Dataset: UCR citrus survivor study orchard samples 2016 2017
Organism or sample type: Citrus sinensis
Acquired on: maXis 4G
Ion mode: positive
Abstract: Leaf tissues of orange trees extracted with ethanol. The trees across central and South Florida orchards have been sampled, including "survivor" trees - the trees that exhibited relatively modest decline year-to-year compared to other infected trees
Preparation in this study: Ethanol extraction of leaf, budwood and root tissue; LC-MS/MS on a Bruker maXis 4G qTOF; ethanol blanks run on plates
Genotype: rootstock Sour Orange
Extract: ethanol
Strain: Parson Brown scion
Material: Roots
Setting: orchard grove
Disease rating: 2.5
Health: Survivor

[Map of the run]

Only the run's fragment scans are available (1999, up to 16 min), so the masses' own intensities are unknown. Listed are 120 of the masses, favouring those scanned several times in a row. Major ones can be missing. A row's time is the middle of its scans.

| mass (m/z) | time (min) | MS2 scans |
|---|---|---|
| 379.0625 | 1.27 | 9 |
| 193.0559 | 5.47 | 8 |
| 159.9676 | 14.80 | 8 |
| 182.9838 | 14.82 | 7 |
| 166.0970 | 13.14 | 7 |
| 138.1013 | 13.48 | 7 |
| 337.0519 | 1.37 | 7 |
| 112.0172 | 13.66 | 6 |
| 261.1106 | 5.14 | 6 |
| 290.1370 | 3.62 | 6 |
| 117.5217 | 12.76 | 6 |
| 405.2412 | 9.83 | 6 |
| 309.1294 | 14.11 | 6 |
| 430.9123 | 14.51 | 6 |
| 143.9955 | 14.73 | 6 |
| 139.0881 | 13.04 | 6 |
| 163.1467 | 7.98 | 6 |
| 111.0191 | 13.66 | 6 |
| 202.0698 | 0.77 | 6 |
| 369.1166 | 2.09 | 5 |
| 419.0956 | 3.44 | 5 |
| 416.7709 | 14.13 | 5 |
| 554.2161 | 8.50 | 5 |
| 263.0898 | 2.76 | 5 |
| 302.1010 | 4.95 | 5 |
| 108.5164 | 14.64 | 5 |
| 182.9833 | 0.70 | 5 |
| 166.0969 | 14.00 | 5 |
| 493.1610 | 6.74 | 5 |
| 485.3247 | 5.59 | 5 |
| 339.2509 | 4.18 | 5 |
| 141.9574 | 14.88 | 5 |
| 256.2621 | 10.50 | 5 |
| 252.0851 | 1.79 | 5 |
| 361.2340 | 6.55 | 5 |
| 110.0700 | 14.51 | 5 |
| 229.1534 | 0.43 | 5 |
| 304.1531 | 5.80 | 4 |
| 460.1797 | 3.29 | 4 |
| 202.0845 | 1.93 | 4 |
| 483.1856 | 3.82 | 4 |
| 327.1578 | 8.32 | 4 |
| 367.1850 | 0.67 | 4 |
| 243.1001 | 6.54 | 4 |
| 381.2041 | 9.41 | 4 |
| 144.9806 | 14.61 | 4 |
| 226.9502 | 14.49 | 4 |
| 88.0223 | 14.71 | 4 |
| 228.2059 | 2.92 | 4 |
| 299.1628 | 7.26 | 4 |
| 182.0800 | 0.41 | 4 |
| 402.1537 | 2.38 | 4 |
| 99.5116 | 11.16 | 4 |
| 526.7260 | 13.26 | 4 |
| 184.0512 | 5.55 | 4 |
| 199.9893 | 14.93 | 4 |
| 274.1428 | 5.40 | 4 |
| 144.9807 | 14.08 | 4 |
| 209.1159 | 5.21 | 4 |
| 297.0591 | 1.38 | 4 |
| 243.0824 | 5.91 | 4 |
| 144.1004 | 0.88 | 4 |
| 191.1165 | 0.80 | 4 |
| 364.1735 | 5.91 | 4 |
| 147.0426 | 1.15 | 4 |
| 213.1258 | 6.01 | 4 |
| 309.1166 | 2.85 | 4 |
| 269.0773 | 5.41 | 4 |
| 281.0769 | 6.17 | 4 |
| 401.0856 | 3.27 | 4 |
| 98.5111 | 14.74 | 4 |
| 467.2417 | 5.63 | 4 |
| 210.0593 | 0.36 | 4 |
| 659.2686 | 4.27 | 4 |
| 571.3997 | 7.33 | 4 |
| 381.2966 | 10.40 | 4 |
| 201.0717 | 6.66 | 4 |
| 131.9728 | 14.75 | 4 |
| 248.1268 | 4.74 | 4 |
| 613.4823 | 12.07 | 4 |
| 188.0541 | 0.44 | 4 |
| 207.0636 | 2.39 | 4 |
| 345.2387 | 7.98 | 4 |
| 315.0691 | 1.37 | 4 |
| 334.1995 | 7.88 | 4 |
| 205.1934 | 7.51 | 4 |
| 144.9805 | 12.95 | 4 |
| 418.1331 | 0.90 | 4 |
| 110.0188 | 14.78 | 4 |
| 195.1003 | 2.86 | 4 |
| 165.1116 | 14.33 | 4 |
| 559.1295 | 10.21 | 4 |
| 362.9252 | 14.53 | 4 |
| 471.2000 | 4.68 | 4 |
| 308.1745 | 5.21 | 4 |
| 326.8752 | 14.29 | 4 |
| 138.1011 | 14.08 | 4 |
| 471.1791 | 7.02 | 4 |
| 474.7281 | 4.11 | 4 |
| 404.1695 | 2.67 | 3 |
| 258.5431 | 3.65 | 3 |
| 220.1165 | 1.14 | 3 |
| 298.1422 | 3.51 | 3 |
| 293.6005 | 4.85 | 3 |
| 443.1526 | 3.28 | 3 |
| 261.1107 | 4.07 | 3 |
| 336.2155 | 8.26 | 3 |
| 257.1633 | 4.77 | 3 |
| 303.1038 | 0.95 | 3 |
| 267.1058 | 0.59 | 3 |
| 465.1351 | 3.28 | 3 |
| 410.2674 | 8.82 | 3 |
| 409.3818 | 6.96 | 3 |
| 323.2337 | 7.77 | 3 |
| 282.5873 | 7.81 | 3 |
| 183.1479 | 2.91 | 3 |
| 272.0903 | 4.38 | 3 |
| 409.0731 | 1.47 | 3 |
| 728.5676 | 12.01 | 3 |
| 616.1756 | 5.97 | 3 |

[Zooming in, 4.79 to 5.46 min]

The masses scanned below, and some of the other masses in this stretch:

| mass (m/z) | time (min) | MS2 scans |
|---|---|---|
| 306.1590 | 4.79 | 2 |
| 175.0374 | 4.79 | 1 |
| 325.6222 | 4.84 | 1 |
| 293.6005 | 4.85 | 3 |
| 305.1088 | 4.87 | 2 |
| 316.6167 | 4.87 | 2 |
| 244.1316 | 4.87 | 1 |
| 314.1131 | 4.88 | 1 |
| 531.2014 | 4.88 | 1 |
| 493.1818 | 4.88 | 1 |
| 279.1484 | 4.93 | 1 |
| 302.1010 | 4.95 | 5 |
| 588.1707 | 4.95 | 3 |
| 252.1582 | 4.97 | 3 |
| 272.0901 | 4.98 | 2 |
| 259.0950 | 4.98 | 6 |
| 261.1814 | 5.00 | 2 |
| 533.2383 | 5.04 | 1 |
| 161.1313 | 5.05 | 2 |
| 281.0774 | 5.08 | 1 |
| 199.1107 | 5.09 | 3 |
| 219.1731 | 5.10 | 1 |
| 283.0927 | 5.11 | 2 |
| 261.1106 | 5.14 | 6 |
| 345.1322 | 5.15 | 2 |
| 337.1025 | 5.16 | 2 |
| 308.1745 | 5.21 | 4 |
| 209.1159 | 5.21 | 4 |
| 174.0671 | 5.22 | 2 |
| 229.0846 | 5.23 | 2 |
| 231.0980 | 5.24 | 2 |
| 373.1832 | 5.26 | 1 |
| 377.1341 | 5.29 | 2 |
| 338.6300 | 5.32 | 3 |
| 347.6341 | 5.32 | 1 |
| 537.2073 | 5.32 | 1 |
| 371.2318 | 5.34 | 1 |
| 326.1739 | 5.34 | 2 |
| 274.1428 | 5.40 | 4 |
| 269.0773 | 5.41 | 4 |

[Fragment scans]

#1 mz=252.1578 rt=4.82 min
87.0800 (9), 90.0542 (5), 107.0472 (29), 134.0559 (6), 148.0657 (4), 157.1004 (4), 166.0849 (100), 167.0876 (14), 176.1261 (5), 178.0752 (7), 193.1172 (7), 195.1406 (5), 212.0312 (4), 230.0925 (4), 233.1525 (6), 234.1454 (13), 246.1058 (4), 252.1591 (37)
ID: Tentative composition C14H22NO3+. This scan alone may not settle the call.
Peak formulas, by exact mass: 87.0800 C5H11O+; 90.0542 C3H8NO2+; 107.0472 C7H7O+; 157.1004 C12H13+; 166.0849 C9H12NO2+; 176.1261 C8H18NO3+; 234.1454 C14H20NO2+; 252.1591 C14H22NO3+ precursor

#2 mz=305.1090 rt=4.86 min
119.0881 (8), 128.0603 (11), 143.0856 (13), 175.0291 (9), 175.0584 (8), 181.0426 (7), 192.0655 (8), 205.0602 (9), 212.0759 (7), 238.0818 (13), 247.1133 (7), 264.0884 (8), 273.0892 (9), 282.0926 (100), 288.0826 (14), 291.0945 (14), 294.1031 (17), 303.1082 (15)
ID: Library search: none. No formula scored well.

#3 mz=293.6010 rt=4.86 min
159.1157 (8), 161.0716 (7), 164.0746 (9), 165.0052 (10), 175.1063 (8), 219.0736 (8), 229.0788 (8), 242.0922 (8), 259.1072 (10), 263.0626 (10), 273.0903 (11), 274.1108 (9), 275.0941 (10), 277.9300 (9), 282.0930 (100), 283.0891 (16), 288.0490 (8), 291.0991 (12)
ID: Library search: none. No formula scored well.

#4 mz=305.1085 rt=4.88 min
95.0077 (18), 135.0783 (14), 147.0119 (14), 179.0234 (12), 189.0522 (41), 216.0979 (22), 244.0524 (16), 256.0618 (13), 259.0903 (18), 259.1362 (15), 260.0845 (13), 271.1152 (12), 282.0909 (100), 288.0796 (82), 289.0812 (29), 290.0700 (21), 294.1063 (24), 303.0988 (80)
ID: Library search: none. No formula scored well. Neutral losses: NH3 to 288.0796, CH3NO to 260.0845.

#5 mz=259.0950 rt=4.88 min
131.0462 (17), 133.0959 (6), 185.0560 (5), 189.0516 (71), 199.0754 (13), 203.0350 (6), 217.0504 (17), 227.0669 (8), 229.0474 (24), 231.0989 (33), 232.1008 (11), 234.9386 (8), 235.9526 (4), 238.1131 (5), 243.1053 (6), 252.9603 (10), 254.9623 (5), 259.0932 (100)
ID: Likely formula C15H14O4 ([M+H]+, ion C15H15O4+).
Peak formulas, by exact mass: 189.0516 C11H9O3+; 227.0669 C14H11O3+; 229.0474 C13H9O4+; 231.0989 C14H15O3+; 259.0932 C15H15O4+ precursor

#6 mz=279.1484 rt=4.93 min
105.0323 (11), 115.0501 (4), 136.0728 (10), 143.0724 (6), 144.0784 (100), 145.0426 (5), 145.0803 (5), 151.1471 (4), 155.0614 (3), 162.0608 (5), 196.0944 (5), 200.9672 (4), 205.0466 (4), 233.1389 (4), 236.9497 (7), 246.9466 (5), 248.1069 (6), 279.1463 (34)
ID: Likely formula C18H18N2O ([M+H]+, ion C18H19N2O+). This scan alone may not settle the call.
Peak formulas, by exact mass: 105.0323 C7H5O+; 144.0784 C10H10N+; 248.1069 C17H14NO+; 279.1463 C18H19N2O+ precursor
Possible structures for C18H18N2O [M+H]+ (probability): N-[2-(1H-indol-3-yl)ethyl]-2-phenylacetamide, O=C(Cc1ccccc1)NCCc1c[nH]c2ccccc12, p=15%; none of these, p=85%

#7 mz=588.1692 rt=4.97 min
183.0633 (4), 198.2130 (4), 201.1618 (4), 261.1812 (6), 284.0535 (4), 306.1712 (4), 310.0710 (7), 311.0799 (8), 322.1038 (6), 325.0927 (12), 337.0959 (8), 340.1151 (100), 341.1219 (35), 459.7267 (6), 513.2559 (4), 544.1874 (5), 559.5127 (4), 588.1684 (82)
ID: Likely formula C28H29NO13 ([M+H]+, ion C28H30NO13+). This scan alone may not settle the call.
Peak formulas, by exact mass: 322.1038 C19H16NO4+; 340.1151 C19H18NO5+; 341.1219 C16H21O8+; 588.1684 C28H30NO13+ precursor

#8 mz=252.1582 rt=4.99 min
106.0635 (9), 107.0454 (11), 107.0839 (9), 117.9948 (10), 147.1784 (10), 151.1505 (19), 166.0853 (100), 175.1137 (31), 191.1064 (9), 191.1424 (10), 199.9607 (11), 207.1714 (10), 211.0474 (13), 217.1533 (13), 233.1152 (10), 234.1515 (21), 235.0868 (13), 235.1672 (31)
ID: Ion formula C14H22NO3+; adduct and structure open. This scan alone may not settle the call. Much of the strong signal is not assigned to this ion.

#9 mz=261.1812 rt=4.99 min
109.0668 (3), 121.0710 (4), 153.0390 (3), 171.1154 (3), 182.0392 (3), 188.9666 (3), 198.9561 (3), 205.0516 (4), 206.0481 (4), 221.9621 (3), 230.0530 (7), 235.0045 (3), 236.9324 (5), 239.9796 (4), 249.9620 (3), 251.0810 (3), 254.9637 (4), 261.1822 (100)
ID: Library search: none. No formula scored well. Fragments with one fitting formula: 171.1154 C13H15+.

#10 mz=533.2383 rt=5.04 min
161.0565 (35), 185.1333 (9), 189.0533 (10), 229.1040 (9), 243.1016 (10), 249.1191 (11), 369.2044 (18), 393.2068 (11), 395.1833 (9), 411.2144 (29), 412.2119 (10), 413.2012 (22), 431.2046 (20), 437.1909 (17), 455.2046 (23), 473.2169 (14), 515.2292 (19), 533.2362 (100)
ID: Tentative composition C28H37O10+.
Peak formulas, by exact mass: 189.0533 C11H9O3+; 229.1040 C11H17O5+; 369.2044 C23H29O4+; 395.1833 C24H27O5+; 411.2144 C25H31O5+; 431.2046 C24H31O7+; 437.1909 C26H29O6+; 455.2046 C26H31O7+; 473.2169 C26H33O8+; 533.2362 C28H37O10+ precursor
Possible structures for C28H36O10 [M+H]+ (probability): Nomilinic acid, CC(=O)OC(CC(=O)O)C1(C)C(C(C)(C)O)CC(=O)C2(C)C1CCC1(C)C(c3ccoc3)OC(=O)C3OC312, p=38%; CC(=O)OC1CC(=O)OC(C)(C)C2CC(=O)C3(C)C(CCC(C)(C(O)c4ccoc4)C34OC4C(=O)O)C12C, p=5%; CC(=O)OC1CC(=O)OCC12C(C(C)(C)O)CC(O)C1(C)C2CCC2(C)C(c3ccoc3)OC(=O)C3OC321, p=3%; none of these, p=54%

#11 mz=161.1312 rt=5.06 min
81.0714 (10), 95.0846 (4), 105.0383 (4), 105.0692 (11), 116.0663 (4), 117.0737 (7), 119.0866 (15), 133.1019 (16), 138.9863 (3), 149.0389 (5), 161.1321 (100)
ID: Tentative composition C12H17+. This scan alone may not settle the call.

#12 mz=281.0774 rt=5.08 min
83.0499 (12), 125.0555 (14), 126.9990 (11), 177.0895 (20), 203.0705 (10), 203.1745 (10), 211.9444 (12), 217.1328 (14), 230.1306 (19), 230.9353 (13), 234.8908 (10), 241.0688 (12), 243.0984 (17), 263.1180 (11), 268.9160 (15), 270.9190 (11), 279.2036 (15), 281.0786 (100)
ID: Ion formula C15H14NaO4+; adduct and structure open. This ion alone may not settle the call. Much of the strong signal is not assigned to this ion.

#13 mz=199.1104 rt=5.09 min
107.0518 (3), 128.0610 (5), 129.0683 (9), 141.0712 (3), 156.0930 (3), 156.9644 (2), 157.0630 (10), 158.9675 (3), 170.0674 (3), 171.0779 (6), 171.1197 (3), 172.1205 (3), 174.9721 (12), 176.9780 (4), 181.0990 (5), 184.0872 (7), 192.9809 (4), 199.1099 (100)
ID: Ion formula C14H15O+; adduct and structure open. This scan alone may not settle the call.

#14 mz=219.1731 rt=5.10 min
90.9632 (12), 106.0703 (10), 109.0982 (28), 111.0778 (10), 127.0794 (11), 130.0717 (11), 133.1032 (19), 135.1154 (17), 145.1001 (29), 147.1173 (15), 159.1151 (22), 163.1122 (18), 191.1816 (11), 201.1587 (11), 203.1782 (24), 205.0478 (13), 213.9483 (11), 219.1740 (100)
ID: Ion formula C15H23O+; adduct and structure open.

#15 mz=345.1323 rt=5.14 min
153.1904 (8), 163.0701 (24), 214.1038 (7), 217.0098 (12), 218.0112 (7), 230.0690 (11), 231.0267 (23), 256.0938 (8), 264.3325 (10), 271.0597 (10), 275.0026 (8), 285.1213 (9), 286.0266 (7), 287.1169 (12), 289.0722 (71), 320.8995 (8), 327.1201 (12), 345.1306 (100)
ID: Tentative composition C19H21O6+. This scan alone may not settle the call.

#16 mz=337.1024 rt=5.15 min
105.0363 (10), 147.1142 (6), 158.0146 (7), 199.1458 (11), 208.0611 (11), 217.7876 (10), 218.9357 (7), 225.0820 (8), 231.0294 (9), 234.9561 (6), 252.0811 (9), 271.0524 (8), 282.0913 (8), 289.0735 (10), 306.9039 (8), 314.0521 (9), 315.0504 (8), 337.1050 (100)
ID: Tentative composition C18H18NaO5+. This ion alone may not settle the call.

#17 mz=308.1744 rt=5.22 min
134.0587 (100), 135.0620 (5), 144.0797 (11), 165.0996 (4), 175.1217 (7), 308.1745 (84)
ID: [M+H]+ of C19H21N3O, probably Evodiamide, CNc1ccccc1C(=O)N(C)CCc1c[nH]c2ccccc12.
Peak formulas, by exact mass: 134.0587 C8H8NO+; 144.0797 C10H10N+; 175.1217 C11H15N2+; 308.1745 C19H22N3O+ precursor
Possible structures for C19H21N3O [M+H]+ (probability): Evodiamide, CNc1ccccc1C(=O)N(C)CCc1c[nH]c2ccccc12, p=74%; none of these, p=26%

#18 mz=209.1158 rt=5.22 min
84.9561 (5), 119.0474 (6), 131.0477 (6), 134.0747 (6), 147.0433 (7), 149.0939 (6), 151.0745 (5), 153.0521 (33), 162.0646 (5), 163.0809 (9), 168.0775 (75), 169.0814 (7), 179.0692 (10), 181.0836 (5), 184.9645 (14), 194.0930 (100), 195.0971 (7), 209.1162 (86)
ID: Ion formula C12H17O3+; adduct and structure open.
Peak formulas, by exact mass: 119.0474 C8H7O+; 131.0477 C9H7O+; 147.0433 C9H7O2+; 149.0939 C10H13O+; 151.0745 C9H11O2+; 153.0521 C8H9O3+; 179.0692 C10H11O3+; 181.0836 C10H13O3+; 209.1162 C12H17O3+ precursor

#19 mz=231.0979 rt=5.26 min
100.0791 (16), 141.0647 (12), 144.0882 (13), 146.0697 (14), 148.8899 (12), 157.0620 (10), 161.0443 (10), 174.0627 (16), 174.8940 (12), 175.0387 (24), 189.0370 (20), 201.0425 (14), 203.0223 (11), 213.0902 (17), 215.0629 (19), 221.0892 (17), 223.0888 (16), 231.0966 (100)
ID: Tentative composition C12H16NaO3+. This ion alone may not settle the call.

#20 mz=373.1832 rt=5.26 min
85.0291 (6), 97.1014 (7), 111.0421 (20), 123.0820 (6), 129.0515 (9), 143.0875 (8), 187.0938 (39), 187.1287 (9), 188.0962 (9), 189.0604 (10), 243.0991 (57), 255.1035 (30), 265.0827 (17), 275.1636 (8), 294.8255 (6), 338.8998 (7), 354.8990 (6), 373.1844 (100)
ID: Tentative composition C18H29O8+. This scan alone may not settle the call.
Peak formulas, by exact mass: 85.0291 C4H5O2+; 97.1014 C7H13+; 111.0421 C6H7O2+; 187.0938 C9H15O4+; 243.0991 C15H15O3+; 255.1035 C9H19O8+; 275.1636 C17H23O3+; 373.1844 C18H29O8+ precursor

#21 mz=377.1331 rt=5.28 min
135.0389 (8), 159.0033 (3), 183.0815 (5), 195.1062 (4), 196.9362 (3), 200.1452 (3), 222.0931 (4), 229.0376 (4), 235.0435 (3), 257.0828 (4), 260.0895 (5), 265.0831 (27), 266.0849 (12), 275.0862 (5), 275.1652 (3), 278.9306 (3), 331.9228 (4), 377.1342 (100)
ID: Tentative composition C21H22NaO5+. This scan alone may not settle the call.

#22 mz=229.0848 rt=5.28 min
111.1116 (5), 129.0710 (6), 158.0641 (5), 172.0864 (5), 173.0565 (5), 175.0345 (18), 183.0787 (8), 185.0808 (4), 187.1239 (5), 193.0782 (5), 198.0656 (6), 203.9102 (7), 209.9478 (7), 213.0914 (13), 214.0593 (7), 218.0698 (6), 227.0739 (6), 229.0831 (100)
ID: Ion formula C14H13O3+; adduct and structure open. This scan alone may not settle the call.

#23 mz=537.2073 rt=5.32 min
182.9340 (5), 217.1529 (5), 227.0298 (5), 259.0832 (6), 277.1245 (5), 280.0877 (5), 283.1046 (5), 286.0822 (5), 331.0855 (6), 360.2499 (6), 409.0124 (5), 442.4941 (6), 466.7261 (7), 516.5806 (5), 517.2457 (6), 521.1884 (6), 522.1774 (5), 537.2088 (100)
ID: Tentative composition C30H33O9+. This scan alone may not settle the call.

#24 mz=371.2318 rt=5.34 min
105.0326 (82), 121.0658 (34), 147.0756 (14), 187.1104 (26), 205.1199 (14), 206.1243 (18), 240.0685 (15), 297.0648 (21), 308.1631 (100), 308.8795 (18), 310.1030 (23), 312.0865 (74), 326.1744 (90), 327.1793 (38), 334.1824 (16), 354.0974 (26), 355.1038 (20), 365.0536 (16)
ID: Tentative composition C22H31N2O3+. This scan alone may not settle the call.
Peak formulas, by exact mass: 105.0326 C7H5O+; 147.0756 C5H11N2O3+; 187.1104 C13H15O+; 205.1199 C13H17O2+; 308.1631 C20H22NO2+; 326.1744 C20H24NO3+

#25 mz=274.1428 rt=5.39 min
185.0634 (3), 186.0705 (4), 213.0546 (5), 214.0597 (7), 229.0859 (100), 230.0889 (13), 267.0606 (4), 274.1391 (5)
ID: Tentative composition C16H20NO3+. This scan alone may not settle the call.
Peak formulas, by exact mass: 229.0859 C14H13O3+; 274.1391 C16H20NO3+ precursor

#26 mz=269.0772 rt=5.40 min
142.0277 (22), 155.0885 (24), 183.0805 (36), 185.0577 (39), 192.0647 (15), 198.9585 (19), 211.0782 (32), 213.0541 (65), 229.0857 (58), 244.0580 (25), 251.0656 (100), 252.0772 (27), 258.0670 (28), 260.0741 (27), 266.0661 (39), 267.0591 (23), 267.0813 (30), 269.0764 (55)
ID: Tentative composition C14H14NaO4+. This scan alone may not settle the call.

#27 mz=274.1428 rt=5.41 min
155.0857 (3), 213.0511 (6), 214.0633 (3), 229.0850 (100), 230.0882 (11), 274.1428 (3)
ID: Tentative composition C16H20NO3+. This scan alone may not settle the call.
Peak formulas, by exact mass: 229.0850 C14H13O3+; 274.1428 C16H20NO3+ precursor

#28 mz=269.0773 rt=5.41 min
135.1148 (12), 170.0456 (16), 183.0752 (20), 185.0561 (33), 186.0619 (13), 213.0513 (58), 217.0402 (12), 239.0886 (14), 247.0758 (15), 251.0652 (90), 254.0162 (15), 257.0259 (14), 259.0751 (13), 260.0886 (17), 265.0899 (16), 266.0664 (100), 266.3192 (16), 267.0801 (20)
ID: Tentative composition C14H14NaO4+. This scan alone may not settle the call. Much of the strong signal is not assigned to this ion.

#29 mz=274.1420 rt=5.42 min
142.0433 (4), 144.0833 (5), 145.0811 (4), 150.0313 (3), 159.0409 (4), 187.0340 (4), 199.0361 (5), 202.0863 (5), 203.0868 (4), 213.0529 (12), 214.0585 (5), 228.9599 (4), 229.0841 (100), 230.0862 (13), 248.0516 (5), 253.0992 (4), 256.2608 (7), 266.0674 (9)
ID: Tentative composition C16H20NO3+. This scan alone may not settle the call.
Peak formulas, by exact mass: 229.0841 C14H13O3+

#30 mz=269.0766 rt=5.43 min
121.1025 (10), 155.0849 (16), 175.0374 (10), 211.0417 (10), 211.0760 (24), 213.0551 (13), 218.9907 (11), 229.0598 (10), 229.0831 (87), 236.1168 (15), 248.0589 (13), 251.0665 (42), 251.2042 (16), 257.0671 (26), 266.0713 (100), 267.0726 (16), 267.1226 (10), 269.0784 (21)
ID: Tentative composition C14H14NaO4+. This scan alone may not settle the call.

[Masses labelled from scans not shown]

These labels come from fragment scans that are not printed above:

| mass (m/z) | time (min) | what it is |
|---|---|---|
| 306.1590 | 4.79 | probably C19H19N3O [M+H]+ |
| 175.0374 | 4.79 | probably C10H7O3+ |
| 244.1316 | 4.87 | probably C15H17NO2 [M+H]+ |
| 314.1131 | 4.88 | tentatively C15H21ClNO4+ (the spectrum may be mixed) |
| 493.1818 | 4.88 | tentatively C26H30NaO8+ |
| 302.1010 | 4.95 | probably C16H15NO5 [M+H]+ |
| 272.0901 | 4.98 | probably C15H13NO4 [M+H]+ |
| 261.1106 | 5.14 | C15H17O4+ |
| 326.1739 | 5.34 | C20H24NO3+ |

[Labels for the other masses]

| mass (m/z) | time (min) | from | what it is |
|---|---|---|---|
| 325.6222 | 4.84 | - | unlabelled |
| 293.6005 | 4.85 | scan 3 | unlabelled |
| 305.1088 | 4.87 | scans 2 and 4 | unlabelled |
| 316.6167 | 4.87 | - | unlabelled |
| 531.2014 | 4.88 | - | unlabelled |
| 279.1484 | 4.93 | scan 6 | probably C18H18N2O [M+H]+ |
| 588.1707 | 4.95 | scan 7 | probably C28H29NO13 [M+H]+ |
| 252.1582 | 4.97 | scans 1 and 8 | tentatively C14H22NO3+ |
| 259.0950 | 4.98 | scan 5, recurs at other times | probably C15H14O4 [M+H]+ (perhaps background, or a peak's tail) |
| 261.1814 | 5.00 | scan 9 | unlabelled |
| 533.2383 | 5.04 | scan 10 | tentatively C28H37O10+ |
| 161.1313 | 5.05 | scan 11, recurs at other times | tentatively C12H17+ (perhaps background, or a peak's tail) |
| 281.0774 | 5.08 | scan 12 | probably C15H14NaO4+ (the spectrum may be mixed) |
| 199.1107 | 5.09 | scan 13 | probably C14H15O+ |
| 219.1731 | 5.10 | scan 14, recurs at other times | probably C15H23O+ (perhaps background, or a peak's tail) |
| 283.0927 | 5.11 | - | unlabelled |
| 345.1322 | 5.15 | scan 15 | tentatively C19H21O6+ |
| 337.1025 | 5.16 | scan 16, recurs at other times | tentatively C18H18NaO5+ (perhaps background, or a peak's tail) |
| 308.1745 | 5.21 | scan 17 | likely Evodiamide, C19H21N3O [M+H]+ |
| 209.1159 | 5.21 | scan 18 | C12H17O3+ |
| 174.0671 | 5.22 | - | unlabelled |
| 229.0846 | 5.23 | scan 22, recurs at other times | probably C14H13O3+ (perhaps background, or a peak's tail) |
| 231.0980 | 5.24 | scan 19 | tentatively C12H16NaO3+ |
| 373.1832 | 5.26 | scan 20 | tentatively C18H29O8+ |
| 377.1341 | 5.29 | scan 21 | tentatively C21H22NaO5+ |
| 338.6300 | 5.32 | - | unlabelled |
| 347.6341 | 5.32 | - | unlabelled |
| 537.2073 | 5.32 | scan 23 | tentatively C30H33O9+ |
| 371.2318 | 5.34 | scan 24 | tentatively C22H31N2O3+ |
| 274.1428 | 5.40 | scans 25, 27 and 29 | tentatively C16H20NO3+ |
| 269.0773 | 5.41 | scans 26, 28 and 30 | tentatively C14H14NaO4+ |